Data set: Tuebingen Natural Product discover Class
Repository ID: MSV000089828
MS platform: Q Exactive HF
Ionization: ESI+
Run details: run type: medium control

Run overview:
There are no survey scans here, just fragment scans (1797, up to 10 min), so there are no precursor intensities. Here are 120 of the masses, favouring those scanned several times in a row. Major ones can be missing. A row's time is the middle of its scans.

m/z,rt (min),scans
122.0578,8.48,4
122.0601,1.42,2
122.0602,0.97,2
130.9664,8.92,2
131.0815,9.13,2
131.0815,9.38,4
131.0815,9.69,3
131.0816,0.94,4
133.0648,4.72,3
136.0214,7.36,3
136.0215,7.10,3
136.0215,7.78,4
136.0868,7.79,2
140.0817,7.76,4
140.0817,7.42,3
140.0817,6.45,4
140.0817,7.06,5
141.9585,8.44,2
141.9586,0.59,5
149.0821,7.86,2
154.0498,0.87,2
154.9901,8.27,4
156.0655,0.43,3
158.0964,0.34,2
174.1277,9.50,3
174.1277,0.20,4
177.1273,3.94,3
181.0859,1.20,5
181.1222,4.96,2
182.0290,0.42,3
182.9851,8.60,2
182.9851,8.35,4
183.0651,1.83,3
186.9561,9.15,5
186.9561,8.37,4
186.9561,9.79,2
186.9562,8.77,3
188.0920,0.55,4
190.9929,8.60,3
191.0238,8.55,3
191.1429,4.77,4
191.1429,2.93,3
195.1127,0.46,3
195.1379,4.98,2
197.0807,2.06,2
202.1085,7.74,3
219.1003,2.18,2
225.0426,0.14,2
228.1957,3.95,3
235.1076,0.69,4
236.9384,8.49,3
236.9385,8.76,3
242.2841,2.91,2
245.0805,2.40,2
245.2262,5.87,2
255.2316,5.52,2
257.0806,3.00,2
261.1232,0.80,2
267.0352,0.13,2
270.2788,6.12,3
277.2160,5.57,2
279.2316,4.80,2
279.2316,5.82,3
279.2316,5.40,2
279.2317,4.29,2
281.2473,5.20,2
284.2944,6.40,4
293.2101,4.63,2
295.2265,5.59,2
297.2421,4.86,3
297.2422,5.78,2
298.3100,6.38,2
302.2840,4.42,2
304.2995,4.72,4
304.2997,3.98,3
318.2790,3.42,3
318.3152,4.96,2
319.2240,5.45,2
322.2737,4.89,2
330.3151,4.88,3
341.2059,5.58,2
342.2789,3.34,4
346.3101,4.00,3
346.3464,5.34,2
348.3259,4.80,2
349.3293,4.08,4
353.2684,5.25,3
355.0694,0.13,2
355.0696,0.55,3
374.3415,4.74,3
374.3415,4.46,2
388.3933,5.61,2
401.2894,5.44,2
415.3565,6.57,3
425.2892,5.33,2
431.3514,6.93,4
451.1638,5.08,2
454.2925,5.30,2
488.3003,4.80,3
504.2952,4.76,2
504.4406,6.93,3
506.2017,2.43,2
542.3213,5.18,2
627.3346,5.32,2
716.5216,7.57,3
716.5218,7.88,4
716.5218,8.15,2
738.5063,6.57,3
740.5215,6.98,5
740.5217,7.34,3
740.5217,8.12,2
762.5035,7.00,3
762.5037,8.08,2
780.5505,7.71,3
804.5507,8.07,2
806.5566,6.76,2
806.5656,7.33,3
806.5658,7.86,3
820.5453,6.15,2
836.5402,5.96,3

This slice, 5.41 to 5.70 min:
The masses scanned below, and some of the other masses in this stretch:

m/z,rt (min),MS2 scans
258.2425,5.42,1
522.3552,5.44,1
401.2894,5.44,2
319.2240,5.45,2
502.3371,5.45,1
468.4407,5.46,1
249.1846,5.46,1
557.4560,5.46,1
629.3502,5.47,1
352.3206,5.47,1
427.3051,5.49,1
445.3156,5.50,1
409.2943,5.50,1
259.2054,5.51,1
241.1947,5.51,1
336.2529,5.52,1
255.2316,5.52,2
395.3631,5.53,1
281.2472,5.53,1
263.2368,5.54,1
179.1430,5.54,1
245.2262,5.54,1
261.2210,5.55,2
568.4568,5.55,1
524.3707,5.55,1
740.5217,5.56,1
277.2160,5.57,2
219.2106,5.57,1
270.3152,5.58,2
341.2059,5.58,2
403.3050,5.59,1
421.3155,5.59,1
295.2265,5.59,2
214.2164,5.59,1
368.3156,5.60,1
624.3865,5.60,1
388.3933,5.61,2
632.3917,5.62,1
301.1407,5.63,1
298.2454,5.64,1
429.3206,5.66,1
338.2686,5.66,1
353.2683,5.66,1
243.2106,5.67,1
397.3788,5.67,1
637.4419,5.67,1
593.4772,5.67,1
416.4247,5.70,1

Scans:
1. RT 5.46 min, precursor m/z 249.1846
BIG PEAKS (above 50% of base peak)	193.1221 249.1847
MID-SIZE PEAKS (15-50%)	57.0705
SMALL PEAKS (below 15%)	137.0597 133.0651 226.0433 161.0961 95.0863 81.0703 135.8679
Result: [M+H]+ of C16H24O2, probably 3',5'-Bis(tert-butyl)-4'-hydroxyacetophenone, CC(=O)c1cc(C(C)(C)C)c(O)c(C(C)(C)C)c1.
Possible structures for C16H24O2 [M+H]+ (probability): 3',5'-Bis(tert-butyl)-4'-hydroxyacetophenone, CC(=O)c1cc(C(C)(C)C)c(O)c(C(C)(C)C)c1, p=74%; 1-(3,5-ditert-butyl-2-hydroxyphenyl)ethanone, CC(=O)c1cc(C(C)(C)C)cc(C(C)(C)C)c1O, p=3%; 7-tert-butyl-2,2,8-trimethyl-3,4-dihydrochromen-6-ol, Cc1c2c(cc(O)c1C(C)(C)C)CCC(C)(C)O2, p=3%; something else, p=20%
Annotated peaks: 57.0705 = C4H9+ (piece *C(C)(C)C); 81.0703 = C6H9+ (C10H16O2 lost); 95.0863 = C7H11+ (C9H14O2 lost); 133.0651 = C9H9O+ (C7H16O lost); 137.0597 = C8H9O2+ (C8H16 lost); 161.0961 = C11H13O+ (C5H12O lost); 193.1221 = C12H17O2+ (piece *c1cc(C(C)=O)cc(C(C)(C)C)c1O); 249.1847 = C16H25O2+ precursor

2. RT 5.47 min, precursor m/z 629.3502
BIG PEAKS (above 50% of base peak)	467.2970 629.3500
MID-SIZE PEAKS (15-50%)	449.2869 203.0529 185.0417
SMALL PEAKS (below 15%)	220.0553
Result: Ion C30H54NaO12+, likely [M+Na]+ of C30H54O12; structure open.

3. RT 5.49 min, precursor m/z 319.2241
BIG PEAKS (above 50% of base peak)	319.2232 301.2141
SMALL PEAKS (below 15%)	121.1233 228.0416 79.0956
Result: Ion C18H32NaO3+, likely [M+Na]+ of C18H32O3; structure open.
Annotated peaks: 301.2141 = C18H30NaO2+ (H2O lost); 319.2232 = C18H32NaO3+ precursor

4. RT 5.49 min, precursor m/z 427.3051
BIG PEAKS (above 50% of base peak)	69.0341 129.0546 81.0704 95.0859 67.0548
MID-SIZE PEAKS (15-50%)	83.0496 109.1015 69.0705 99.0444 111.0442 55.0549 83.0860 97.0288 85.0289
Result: Composition C24H43O6+; not identified further. Class: Fatty Acyls.
Possible structures (probability): CCCCCC=CCC=CCCCCCCCC(=O)OC(CO)C1OCC(O)C1O as [M+H]+, p=9%; CCCCCCC(O)CC=CCCCCCCCC(=O)OC(CO)C1OCC(O)C1O as [M+H-H2O]+, p=4%; something else, p=87%
Annotated peaks: 55.0549 = C4H7+; 67.0548 = C5H7+; 69.0341 = C4H5O+; 69.0705 = C5H9+; 81.0704 = C6H9+; 83.0496 = C5H7O+; 83.0860 = C6H11+; 85.0289 = C4H5O2+; 95.0859 = C7H11+; 97.0288 = C5H5O2+; 99.0444 = C5H7O2+; 109.1015 = C8H13+; 111.0442 = C6H7O2+; 129.0546 = C6H9O3+

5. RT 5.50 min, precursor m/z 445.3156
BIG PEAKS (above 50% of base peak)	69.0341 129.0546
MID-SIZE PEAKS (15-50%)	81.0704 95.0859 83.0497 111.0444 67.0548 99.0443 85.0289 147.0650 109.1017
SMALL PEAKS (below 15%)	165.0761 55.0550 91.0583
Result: A weak lead: FA 18:2 ester of mannitol, C24H44O7, [M+H]+.
Annotated peaks: 55.0550 = C4H7+; 67.0548 = C5H7+; 69.0341 = C4H5O+; 81.0704 = C6H9+; 83.0497 = C5H7O+; 85.0289 = C4H5O2+; 95.0859 = C7H11+; 99.0443 = C5H7O2+; 109.1017 = C8H13+; 111.0444 = C6H7O2+; 129.0546 = C6H9O3+; 147.0650 = C6H11O4+; 165.0761 = C6H13O5+

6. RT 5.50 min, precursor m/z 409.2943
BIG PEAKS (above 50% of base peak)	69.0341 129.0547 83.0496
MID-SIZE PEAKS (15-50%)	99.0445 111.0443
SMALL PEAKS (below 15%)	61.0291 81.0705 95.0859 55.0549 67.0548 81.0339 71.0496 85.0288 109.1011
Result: Elutes with scan 5, and together they fit one molecule, C24H44O7, as [M+H]+ there and [M+H-2H2O]+ here. That would make the ion C24H41O5+.
Annotated peaks: 55.0549 = C4H7+; 61.0291 = C2H5O2+; 67.0548 = C5H7+; 69.0341 = C4H5O+; 71.0496 = C4H7O+; 81.0339 = C5H5O+; 81.0705 = C6H9+; 83.0496 = C5H7O+; 85.0288 = C4H5O2+; 95.0859 = C7H11+; 99.0445 = C5H7O2+; 109.1011 = C8H13+; 111.0443 = C6H7O2+; 129.0547 = C6H9O3+

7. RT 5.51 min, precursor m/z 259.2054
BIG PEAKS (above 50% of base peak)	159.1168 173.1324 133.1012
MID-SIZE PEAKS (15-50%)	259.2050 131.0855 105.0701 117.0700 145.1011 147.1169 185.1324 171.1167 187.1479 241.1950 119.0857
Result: Composition C18H27O+; not identified further.
Annotated peaks: 105.0701 = C8H9+ (C10H18O lost); 117.0700 = C9H9+ (C9H18O lost); 119.0857 = C9H11+ (C9H16O lost); 131.0855 = C10H11+ (C8H16O lost); 133.1012 = C10H13+ (C8H14O lost); 145.1011 = C11H13+ (C7H14O lost); 147.1169 = C11H15+ (C7H12O lost); 159.1168 = C12H15+ (C6H12O lost); 171.1167 = C13H15+ (C5H12O lost); 173.1324 = C13H17+ (C5H10O lost); 185.1324 = C14H17+ (C4H10O lost); 187.1479 = C14H19+ (C4H8O lost); 241.1950 = C18H25+ (H2O lost); 259.2050 = C18H27O+ precursor

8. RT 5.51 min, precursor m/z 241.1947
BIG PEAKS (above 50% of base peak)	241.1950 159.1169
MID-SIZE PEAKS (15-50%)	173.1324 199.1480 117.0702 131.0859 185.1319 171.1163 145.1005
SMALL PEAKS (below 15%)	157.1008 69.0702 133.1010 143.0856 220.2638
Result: Composition C18H25+; not identified further.
Annotated peaks: 69.0702 = C5H9+ (C13H16 lost); 117.0702 = C9H9+ (C9H16 lost); 131.0859 = C10H11+ (C8H14 lost); 133.1010 = C10H13+ (C8H12 lost); 143.0856 = C11H11+ (C7H14 lost); 145.1005 = C11H13+ (C7H12 lost); 157.1008 = C12H13+ (C6H12 lost); 159.1169 = C12H15+ (C6H10 lost); 171.1163 = C13H15+ (C5H10 lost); 173.1324 = C13H17+ (C5H8 lost); 185.1319 = C14H17+ (C4H8 lost); 199.1480 = C15H19+ (C3H6 lost); 241.1950 = C18H25+ precursor

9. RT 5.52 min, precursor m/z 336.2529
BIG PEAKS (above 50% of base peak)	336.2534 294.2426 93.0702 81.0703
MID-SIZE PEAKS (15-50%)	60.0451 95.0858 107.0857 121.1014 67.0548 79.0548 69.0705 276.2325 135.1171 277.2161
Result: Composition C20H34NO3+; not identified further.
Annotated peaks: 60.0451 = C2H6NO+; 67.0548 = C5H7+; 69.0705 = C5H9+; 79.0548 = C6H7+; 81.0703 = C6H9+; 93.0702 = C7H9+; 95.0858 = C7H11+; 107.0857 = C8H11+; 121.1014 = C9H13+; 135.1171 = C10H15+; 276.2325 = C18H30NO+ (C2H4O2 lost); 277.2161 = C18H29O2+ (C2H5NO lost); 294.2426 = C18H32NO2+ (C2H2O lost); 336.2534 = C20H34NO3+ precursor

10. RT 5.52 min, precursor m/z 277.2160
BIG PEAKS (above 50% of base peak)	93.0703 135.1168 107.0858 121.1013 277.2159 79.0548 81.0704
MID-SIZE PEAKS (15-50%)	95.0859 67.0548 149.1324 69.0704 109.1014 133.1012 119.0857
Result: Composition C18H29O2+; not identified further.
Annotated peaks: 67.0548 = C5H7+; 69.0704 = C5H9+; 79.0548 = C6H7+ (C12H22O2 lost); 81.0704 = C6H9+ (C12H20O2 lost); 93.0703 = C7H9+ (C11H20O2 lost); 95.0859 = C7H11+ (C11H18O2 lost); 107.0858 = C8H11+ (C10H18O2 lost); 109.1014 = C8H13+ (C10H16O2 lost); 119.0857 = C9H11+ (C9H18O2 lost); 121.1013 = C9H13+ (C9H16O2 lost); 133.1012 = C10H13+ (C8H16O2 lost); 135.1168 = C10H15+ (C8H14O2 lost); 149.1324 = C11H17+ (C7H12O2 lost); 277.2159 = C18H29O2+ precursor

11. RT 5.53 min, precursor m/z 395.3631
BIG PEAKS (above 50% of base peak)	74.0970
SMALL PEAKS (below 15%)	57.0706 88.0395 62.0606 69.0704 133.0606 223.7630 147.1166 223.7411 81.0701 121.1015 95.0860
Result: Best ion formula, uncertain: C24H47N2O2+.
Annotated peaks: 57.0706 = C4H9+; 62.0606 = C2H8NO+; 69.0704 = C5H9+; 74.0970 = C4H12N+; 81.0701 = C6H9+; 88.0395 = C3H6NO2+; 95.0860 = C7H11+; 121.1015 = C9H13+; 147.1166 = C11H15+

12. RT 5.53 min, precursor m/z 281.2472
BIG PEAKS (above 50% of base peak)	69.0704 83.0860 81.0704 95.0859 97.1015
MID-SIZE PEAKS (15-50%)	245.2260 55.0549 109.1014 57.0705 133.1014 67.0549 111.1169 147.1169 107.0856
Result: Composition C18H33O2+; not identified further. Class: Fatty Acyls.
Annotated peaks: 55.0549 = C4H7+; 57.0705 = C4H9+; 67.0549 = C5H7+; 69.0704 = C5H9+; 81.0704 = C6H9+; 83.0860 = C6H11+ (C12H22O2 lost); 95.0859 = C7H11+ (C11H22O2 lost); 97.1015 = C7H13+ (C11H20O2 lost); 107.0856 = C8H11+ (C10H22O2 lost); 109.1014 = C8H13+ (C10H20O2 lost); 111.1169 = C8H15+ (C10H18O2 lost); 133.1014 = C10H13+; 147.1169 = C11H15+; 245.2260 = C18H29+ (2 H2O lost)

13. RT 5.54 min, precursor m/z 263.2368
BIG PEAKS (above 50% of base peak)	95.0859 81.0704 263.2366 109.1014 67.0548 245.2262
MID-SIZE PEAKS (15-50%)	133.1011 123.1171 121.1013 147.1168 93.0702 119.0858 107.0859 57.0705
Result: Composition C18H31O+; not identified further. Class: Fatty Acyls.
Annotated peaks: 57.0705 = C4H9+; 67.0548 = C5H7+ (C13H24O lost); 81.0704 = C6H9+ (C12H22O lost); 93.0702 = C7H9+ (C11H22O lost); 95.0859 = C7H11+ (C11H20O lost); 107.0859 = C8H11+ (C10H20O lost); 109.1014 = C8H13+ (C10H18O lost); 119.0858 = C9H11+ (C9H20O lost); 121.1013 = C9H13+ (C9H18O lost); 123.1171 = C9H15+ (C9H16O lost); 133.1011 = C10H13+ (C8H18O lost); 147.1168 = C11H15+ (C7H16O lost); 245.2262 = C18H29+ (H2O lost); 263.2366 = C18H31O+ precursor

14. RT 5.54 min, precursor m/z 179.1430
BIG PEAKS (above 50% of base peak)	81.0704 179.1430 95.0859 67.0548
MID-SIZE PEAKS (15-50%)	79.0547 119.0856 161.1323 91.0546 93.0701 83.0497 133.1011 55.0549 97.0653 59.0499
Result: Composition C12H19O+; not identified further.
Annotated peaks: 55.0549 = C4H7+ (C8H12O lost); 59.0499 = C3H7O+ (C9H12 lost); 67.0548 = C5H7+ (C7H12O lost); 79.0547 = C6H7+ (C6H12O lost); 81.0704 = C6H9+ (C6H10O lost); 83.0497 = C5H7O+ (C7H12 lost); 91.0546 = C7H7+ (C5H12O lost); 93.0701 = C7H9+ (C5H10O lost); 95.0859 = C7H11+ (C5H8O lost); 97.0653 = C6H9O+ (C6H10 lost); 119.0856 = C9H11+ (C3H8O lost); 133.1011 = C10H13+ (C2H6O lost); 161.1323 = C12H17+ (H2O lost); 179.1430 = C12H19O+ precursor

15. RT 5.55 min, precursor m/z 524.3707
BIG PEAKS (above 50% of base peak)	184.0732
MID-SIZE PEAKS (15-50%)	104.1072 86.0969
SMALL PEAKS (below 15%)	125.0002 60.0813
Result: Level 3: LPC 18:0 | C26H54NO7P | [M+H]+. Branching and the place of the chain on the backbone are not determined.
Annotated peaks: 60.0813 = C3H10N+; 86.0969 = C5H12N+; 104.1072 = C5H14NO+; 125.0002 = C2H6O4P+; 184.0732 = C5H15NO4P+

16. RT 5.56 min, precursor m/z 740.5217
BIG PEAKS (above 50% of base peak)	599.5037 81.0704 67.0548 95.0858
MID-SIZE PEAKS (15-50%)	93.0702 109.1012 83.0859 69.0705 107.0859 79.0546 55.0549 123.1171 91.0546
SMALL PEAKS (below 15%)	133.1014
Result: Composition C41H75NO8P+; not identified further. Class: Glycerophospholipids.
Annotated peaks: 55.0549 = C4H7+; 67.0548 = C5H7+; 69.0705 = C5H9+; 79.0546 = C6H7+; 81.0704 = C6H9+; 83.0859 = C6H11+; 91.0546 = C7H7+; 93.0702 = C7H9+; 95.0858 = C7H11+; 107.0859 = C8H11+; 109.1012 = C8H13+; 123.1171 = C9H15+; 133.1014 = C10H13+; 599.5037 = C39H67O4+ (C2H8NO4P lost)

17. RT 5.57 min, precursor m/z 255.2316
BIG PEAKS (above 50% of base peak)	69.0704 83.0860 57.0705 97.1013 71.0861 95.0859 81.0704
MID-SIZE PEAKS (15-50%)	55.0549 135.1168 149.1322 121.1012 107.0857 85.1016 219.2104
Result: Composition C16H31O2+; not identified further. Class: Fatty Acyls.
Annotated peaks: 55.0549 = C4H7+; 57.0705 = C4H9+ (C12H22O2 lost); 69.0704 = C5H9+ (C11H22O2 lost); 71.0861 = C5H11+ (C11H20O2 lost); 81.0704 = C6H9+ (C10H22O2 lost); 83.0860 = C6H11+ (C10H20O2 lost); 85.1016 = C6H13+ (C10H18O2 lost); 95.0859 = C7H11+ (C9H20O2 lost); 97.1013 = C7H13+ (C9H18O2 lost); 107.0857 = C8H11+; 121.1012 = C9H13+; 135.1168 = C10H15+; 219.2104 = C16H27+ (2 H2O lost)

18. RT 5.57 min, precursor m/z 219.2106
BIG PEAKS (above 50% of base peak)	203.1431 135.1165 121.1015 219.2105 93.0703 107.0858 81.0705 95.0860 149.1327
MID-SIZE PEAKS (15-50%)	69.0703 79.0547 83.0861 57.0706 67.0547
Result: Composition C16H27+; not identified further.
Annotated peaks: 57.0706 = C4H9+ (C12H18 lost); 67.0547 = C5H7+ (C11H20 lost); 69.0703 = C5H9+ (C11H18 lost); 79.0547 = C6H7+ (C10H20 lost); 81.0705 = C6H9+ (C10H18 lost); 83.0861 = C6H11+ (C10H16 lost); 93.0703 = C7H9+ (C9H18 lost); 95.0860 = C7H11+ (C9H16 lost); 107.0858 = C8H11+ (C8H16 lost); 121.1015 = C9H13+ (C7H14 lost); 135.1165 = C10H15+ (C6H12 lost); 149.1327 = C11H17+ (C5H10 lost); 219.2105 = C16H27+ precursor

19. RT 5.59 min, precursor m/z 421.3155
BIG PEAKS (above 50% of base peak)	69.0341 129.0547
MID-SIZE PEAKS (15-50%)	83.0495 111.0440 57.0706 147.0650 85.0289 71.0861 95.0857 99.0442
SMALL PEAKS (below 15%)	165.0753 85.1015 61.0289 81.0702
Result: Ion C22H45O7+, likely [M+H]+ of C22H44O7; structure open.
Possible structures for C22H44O7 [M+H]+ (probability): 2,3,4,5,6-pentahydroxyhexyl hexadecanoate, CCCCCCCCCCCCCCCC(=O)OCC(O)C(O)C(O)C(O)CO, p=19%; CCCCCCCCCCCCCCCC(=O)OC(C(O)CO)C(O)C(O)CO, p=11%; something else, p=70%
Annotated peaks: 57.0706 = C4H9+; 61.0289 = C2H5O2+; 69.0341 = C4H5O+; 71.0861 = C5H11+; 81.0702 = C6H9+; 83.0495 = C5H7O+; 85.0289 = C4H5O2+; 85.1015 = C6H13+; 95.0857 = C7H11+; 99.0442 = C5H7O2+; 111.0440 = C6H7O2+; 129.0547 = C6H9O3+; 147.0650 = C6H11O4+; 165.0753 = C6H13O5+

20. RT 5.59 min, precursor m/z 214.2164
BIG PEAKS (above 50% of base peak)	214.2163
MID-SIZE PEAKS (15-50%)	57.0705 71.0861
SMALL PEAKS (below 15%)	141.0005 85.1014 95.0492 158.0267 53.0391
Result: Composition C13H28NO+; not identified further.
Annotated peaks: 53.0391 = C4H5+; 57.0705 = C4H9+ (C9H19NO lost); 71.0861 = C5H11+ (C8H17NO lost); 85.1014 = C6H13+ (C7H15NO lost); 214.2163 = C13H28NO+ precursor

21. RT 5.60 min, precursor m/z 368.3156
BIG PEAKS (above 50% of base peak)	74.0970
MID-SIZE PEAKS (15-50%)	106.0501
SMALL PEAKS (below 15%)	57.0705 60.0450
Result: Ion C22H42NO3+, likely [M+H]+ of C22H41NO3; structure open.
Annotated peaks: 57.0705 = C4H9+; 60.0450 = C2H6NO+; 74.0970 = C4H12N+; 106.0501 = C3H8NO3+

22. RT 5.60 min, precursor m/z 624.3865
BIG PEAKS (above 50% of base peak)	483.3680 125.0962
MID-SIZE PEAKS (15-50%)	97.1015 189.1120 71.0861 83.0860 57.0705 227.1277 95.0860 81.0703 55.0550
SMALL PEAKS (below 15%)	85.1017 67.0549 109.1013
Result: Composition C30H59NO10P+; not identified further. Class: Glycerophospholipids.
Annotated peaks: 55.0550 = C4H7+; 57.0705 = C4H9+; 67.0549 = C5H7+; 71.0861 = C5H11+; 81.0703 = C6H9+; 83.0860 = C6H11+; 85.1017 = C6H13+; 95.0860 = C7H11+; 97.1015 = C7H13+; 109.1013 = C8H13+; 125.0962 = C8H13O+; 189.1120 = C9H17O4+; 227.1277 = C12H19O4+; 483.3680 = C28H51O6+ (C2H8NO4P lost)

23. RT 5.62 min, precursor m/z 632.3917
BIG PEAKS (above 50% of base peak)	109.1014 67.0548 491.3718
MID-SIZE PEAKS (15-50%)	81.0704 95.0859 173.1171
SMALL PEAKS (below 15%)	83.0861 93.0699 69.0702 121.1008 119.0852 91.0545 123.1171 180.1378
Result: Small ions: 173.1171 C9H17O3+, 123.1171 C9H15+, 109.1014 C8H13+, 95.0859 C7H11+, 93.0699 C7H9+, 91.0545 C7H7+, 83.0861 C6H11+, 81.0704 C6H9+, 69.0702 C5H9+, 67.0548 C5H7+.

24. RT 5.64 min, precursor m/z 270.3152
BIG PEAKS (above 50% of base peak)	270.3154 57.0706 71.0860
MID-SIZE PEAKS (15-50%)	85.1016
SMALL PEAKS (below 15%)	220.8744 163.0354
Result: Composition C18H40N+; not identified further. Class: Organonitrogen compounds.
Annotated peaks: 57.0706 = C4H9+; 71.0860 = C5H11+ (C13H29N lost); 85.1016 = C6H13+ (C12H27N lost); 270.3154 = C18H40N+ precursor

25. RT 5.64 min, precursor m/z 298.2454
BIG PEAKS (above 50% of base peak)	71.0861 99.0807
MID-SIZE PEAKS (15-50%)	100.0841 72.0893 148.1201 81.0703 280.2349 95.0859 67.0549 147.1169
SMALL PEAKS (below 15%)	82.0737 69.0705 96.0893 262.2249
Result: Precursor loses H2O to 280.2349, 2 H2O to 262.2249. Small ions: 95.0859 C7H11+, 81.0703 C6H9+, 71.0861 C5H11+.

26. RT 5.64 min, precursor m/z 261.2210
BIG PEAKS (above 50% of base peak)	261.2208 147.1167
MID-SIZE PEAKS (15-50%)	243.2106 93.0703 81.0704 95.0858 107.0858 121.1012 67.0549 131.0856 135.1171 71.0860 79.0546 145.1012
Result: Composition C18H29O+; not identified further. Class: Fatty Acyls.
Annotated peaks: 67.0549 = C5H7+ (C13H22O lost); 71.0860 = C5H11+ (C13H18O lost); 79.0546 = C6H7+ (C12H22O lost); 81.0704 = C6H9+ (C12H20O lost); 93.0703 = C7H9+ (C11H20O lost); 95.0858 = C7H11+ (C11H18O lost); 107.0858 = C8H11+ (C10H18O lost); 121.1012 = C9H13+ (C9H16O lost); 131.0856 = C10H11+ (C8H18O lost); 135.1171 = C10H15+ (C8H14O lost); 145.1012 = C11H13+ (C7H16O lost); 147.1167 = C11H15+ (C7H14O lost); 243.2106 = C18H27+ (H2O lost); 261.2208 = C18H29O+ precursor

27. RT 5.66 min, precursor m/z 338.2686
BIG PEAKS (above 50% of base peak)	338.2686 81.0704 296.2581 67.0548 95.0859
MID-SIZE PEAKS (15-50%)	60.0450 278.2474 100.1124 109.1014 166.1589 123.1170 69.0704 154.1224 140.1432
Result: Composition C20H36NO3+; not identified further.
Annotated peaks: 60.0450 = C2H6NO+; 67.0548 = C5H7+; 69.0704 = C5H9+; 81.0704 = C6H9+; 95.0859 = C7H11+; 100.1124 = C6H14N+; 109.1014 = C8H13+; 123.1170 = C9H15+; 140.1432 = C9H18N+ (C11H18O3 lost); 154.1224 = C9H16NO+ (C11H20O2 lost); 166.1589 = C11H20N+ (C9H16O3 lost); 278.2474 = C18H32NO+ (C2H4O2 lost); 296.2581 = C18H34NO2+ (C2H2O lost); 338.2686 = C20H36NO3+ precursor

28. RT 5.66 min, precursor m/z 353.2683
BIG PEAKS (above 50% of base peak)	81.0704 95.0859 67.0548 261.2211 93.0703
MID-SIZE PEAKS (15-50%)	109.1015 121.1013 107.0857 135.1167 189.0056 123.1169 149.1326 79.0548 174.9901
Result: A weak lead: MG 18:3, C21H36O4, [M+H]+.
Annotated peaks: 67.0548 = C5H7+; 79.0548 = C6H7+; 81.0704 = C6H9+; 93.0703 = C7H9+; 95.0859 = C7H11+; 107.0857 = C8H11+; 109.1015 = C8H13+; 121.1013 = C9H13+; 123.1169 = C9H15+; 135.1167 = C10H15+; 149.1326 = C11H17+; 261.2211 = C18H29O+ (C3H8O3 lost)

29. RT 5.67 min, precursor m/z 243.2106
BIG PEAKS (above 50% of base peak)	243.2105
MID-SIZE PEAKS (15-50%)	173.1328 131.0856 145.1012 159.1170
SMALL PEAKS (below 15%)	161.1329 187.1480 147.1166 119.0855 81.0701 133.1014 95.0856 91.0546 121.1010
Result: Composition C18H27+; not identified further.
Annotated peaks: 81.0701 = C6H9+ (C12H18 lost); 91.0546 = C7H7+ (C11H20 lost); 95.0856 = C7H11+ (C11H16 lost); 119.0855 = C9H11+ (C9H16 lost); 121.1010 = C9H13+ (C9H14 lost); 131.0856 = C10H11+ (C8H16 lost); 133.1014 = C10H13+ (C8H14 lost); 145.1012 = C11H13+ (C7H14 lost); 147.1166 = C11H15+ (C7H12 lost); 159.1170 = C12H15+ (C6H12 lost); 161.1329 = C12H17+ (C6H10 lost); 173.1328 = C13H17+ (C5H10 lost); 187.1480 = C14H19+ (C4H8 lost); 243.2105 = C18H27+ precursor

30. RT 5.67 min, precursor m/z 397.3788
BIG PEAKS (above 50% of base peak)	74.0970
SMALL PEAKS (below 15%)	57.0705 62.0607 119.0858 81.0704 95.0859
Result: Candidate ion formulas, none certain: C24H49N2O2+ 0.38. Small ions: 119.0858 C9H11+, 81.0704 C6H9+, 74.0970 C4H12N+.

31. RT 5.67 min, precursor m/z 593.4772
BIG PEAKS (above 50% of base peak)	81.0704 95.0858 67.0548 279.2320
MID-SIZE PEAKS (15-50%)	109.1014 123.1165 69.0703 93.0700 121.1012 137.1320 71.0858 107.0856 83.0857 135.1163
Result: Composition C36H65O6+; not identified further.
Annotated peaks: 67.0548 = C5H7+; 69.0703 = C5H9+; 71.0858 = C5H11+; 81.0704 = C6H9+; 83.0857 = C6H11+; 93.0700 = C7H9+; 95.0858 = C7H11+; 107.0856 = C8H11+; 109.1014 = C8H13+; 121.1012 = C9H13+; 123.1165 = C9H15+; 135.1163 = C10H15+; 137.1320 = C10H17+; 279.2320 = C18H31O2+

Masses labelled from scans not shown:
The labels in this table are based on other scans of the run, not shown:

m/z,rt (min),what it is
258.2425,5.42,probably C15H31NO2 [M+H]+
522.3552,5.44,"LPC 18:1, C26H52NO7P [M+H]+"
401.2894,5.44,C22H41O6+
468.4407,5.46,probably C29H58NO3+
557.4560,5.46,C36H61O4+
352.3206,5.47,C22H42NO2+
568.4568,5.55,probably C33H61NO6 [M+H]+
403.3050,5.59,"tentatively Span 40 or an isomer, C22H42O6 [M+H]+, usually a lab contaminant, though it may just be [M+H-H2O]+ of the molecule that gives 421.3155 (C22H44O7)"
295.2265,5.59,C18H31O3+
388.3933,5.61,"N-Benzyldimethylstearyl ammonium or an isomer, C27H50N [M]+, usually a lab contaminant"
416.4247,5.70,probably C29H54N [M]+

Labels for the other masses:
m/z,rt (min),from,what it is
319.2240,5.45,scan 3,probably C18H32O3 [M+Na]+
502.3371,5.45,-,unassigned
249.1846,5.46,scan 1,"likely 3',5'-Bis(tert-butyl)-4'-hydroxyacetophenone, C16H24O2 [M+H]+, usually a lab contaminant"
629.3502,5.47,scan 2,probably C30H54O12 [M+Na]+
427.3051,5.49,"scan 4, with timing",probably [M+H-H2O]+ of the molecule that gives 445.3156 (tentatively FA 18:2 ester of mannitol)
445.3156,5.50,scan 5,"tentatively FA 18:2 ester of mannitol, C24H44O7 [M+H]+"
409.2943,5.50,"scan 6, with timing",probably [M+H-2H2O]+ of the molecule that gives 445.3156 (tentatively FA 18:2 ester of mannitol)
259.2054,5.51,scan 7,C18H27O+
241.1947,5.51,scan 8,C18H25+
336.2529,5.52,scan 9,C20H34NO3+
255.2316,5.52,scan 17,C16H31O2+
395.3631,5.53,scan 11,tentatively C24H47N2O2+
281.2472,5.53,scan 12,C18H33O2+
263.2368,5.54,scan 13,C18H31O+
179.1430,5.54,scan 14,C12H19O+
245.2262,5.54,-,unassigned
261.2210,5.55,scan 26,C18H29O+
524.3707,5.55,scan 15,"LPC 18:0, C26H54NO7P [M+H]+"
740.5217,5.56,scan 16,C41H75NO8P+
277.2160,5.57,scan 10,C18H29O2+
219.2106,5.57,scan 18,C16H27+
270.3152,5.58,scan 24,C18H40N+
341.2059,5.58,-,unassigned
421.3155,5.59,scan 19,probably C22H44O7 [M+H]+
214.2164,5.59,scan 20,C13H28NO+
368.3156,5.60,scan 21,probably C22H41NO3 [M+H]+
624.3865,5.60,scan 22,C30H59NO10P+
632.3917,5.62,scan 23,unassigned
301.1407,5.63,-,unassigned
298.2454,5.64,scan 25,unassigned
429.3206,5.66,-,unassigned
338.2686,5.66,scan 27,C20H36NO3+
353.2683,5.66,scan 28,"tentatively MG 18:3, C21H36O4 [M+H]+"
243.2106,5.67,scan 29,C18H27+
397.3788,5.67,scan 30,unassigned
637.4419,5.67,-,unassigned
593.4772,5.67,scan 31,C36H65O6+

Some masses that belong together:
- At 5.50 min, 3 masses probably come from one molecule, tentatively FA 18:2 ester of mannitol (C24H44O7): 445.3156 [M+H]+, 427.3051 [M+H-H2O]+ and 409.2943 [M+H-2H2O]+.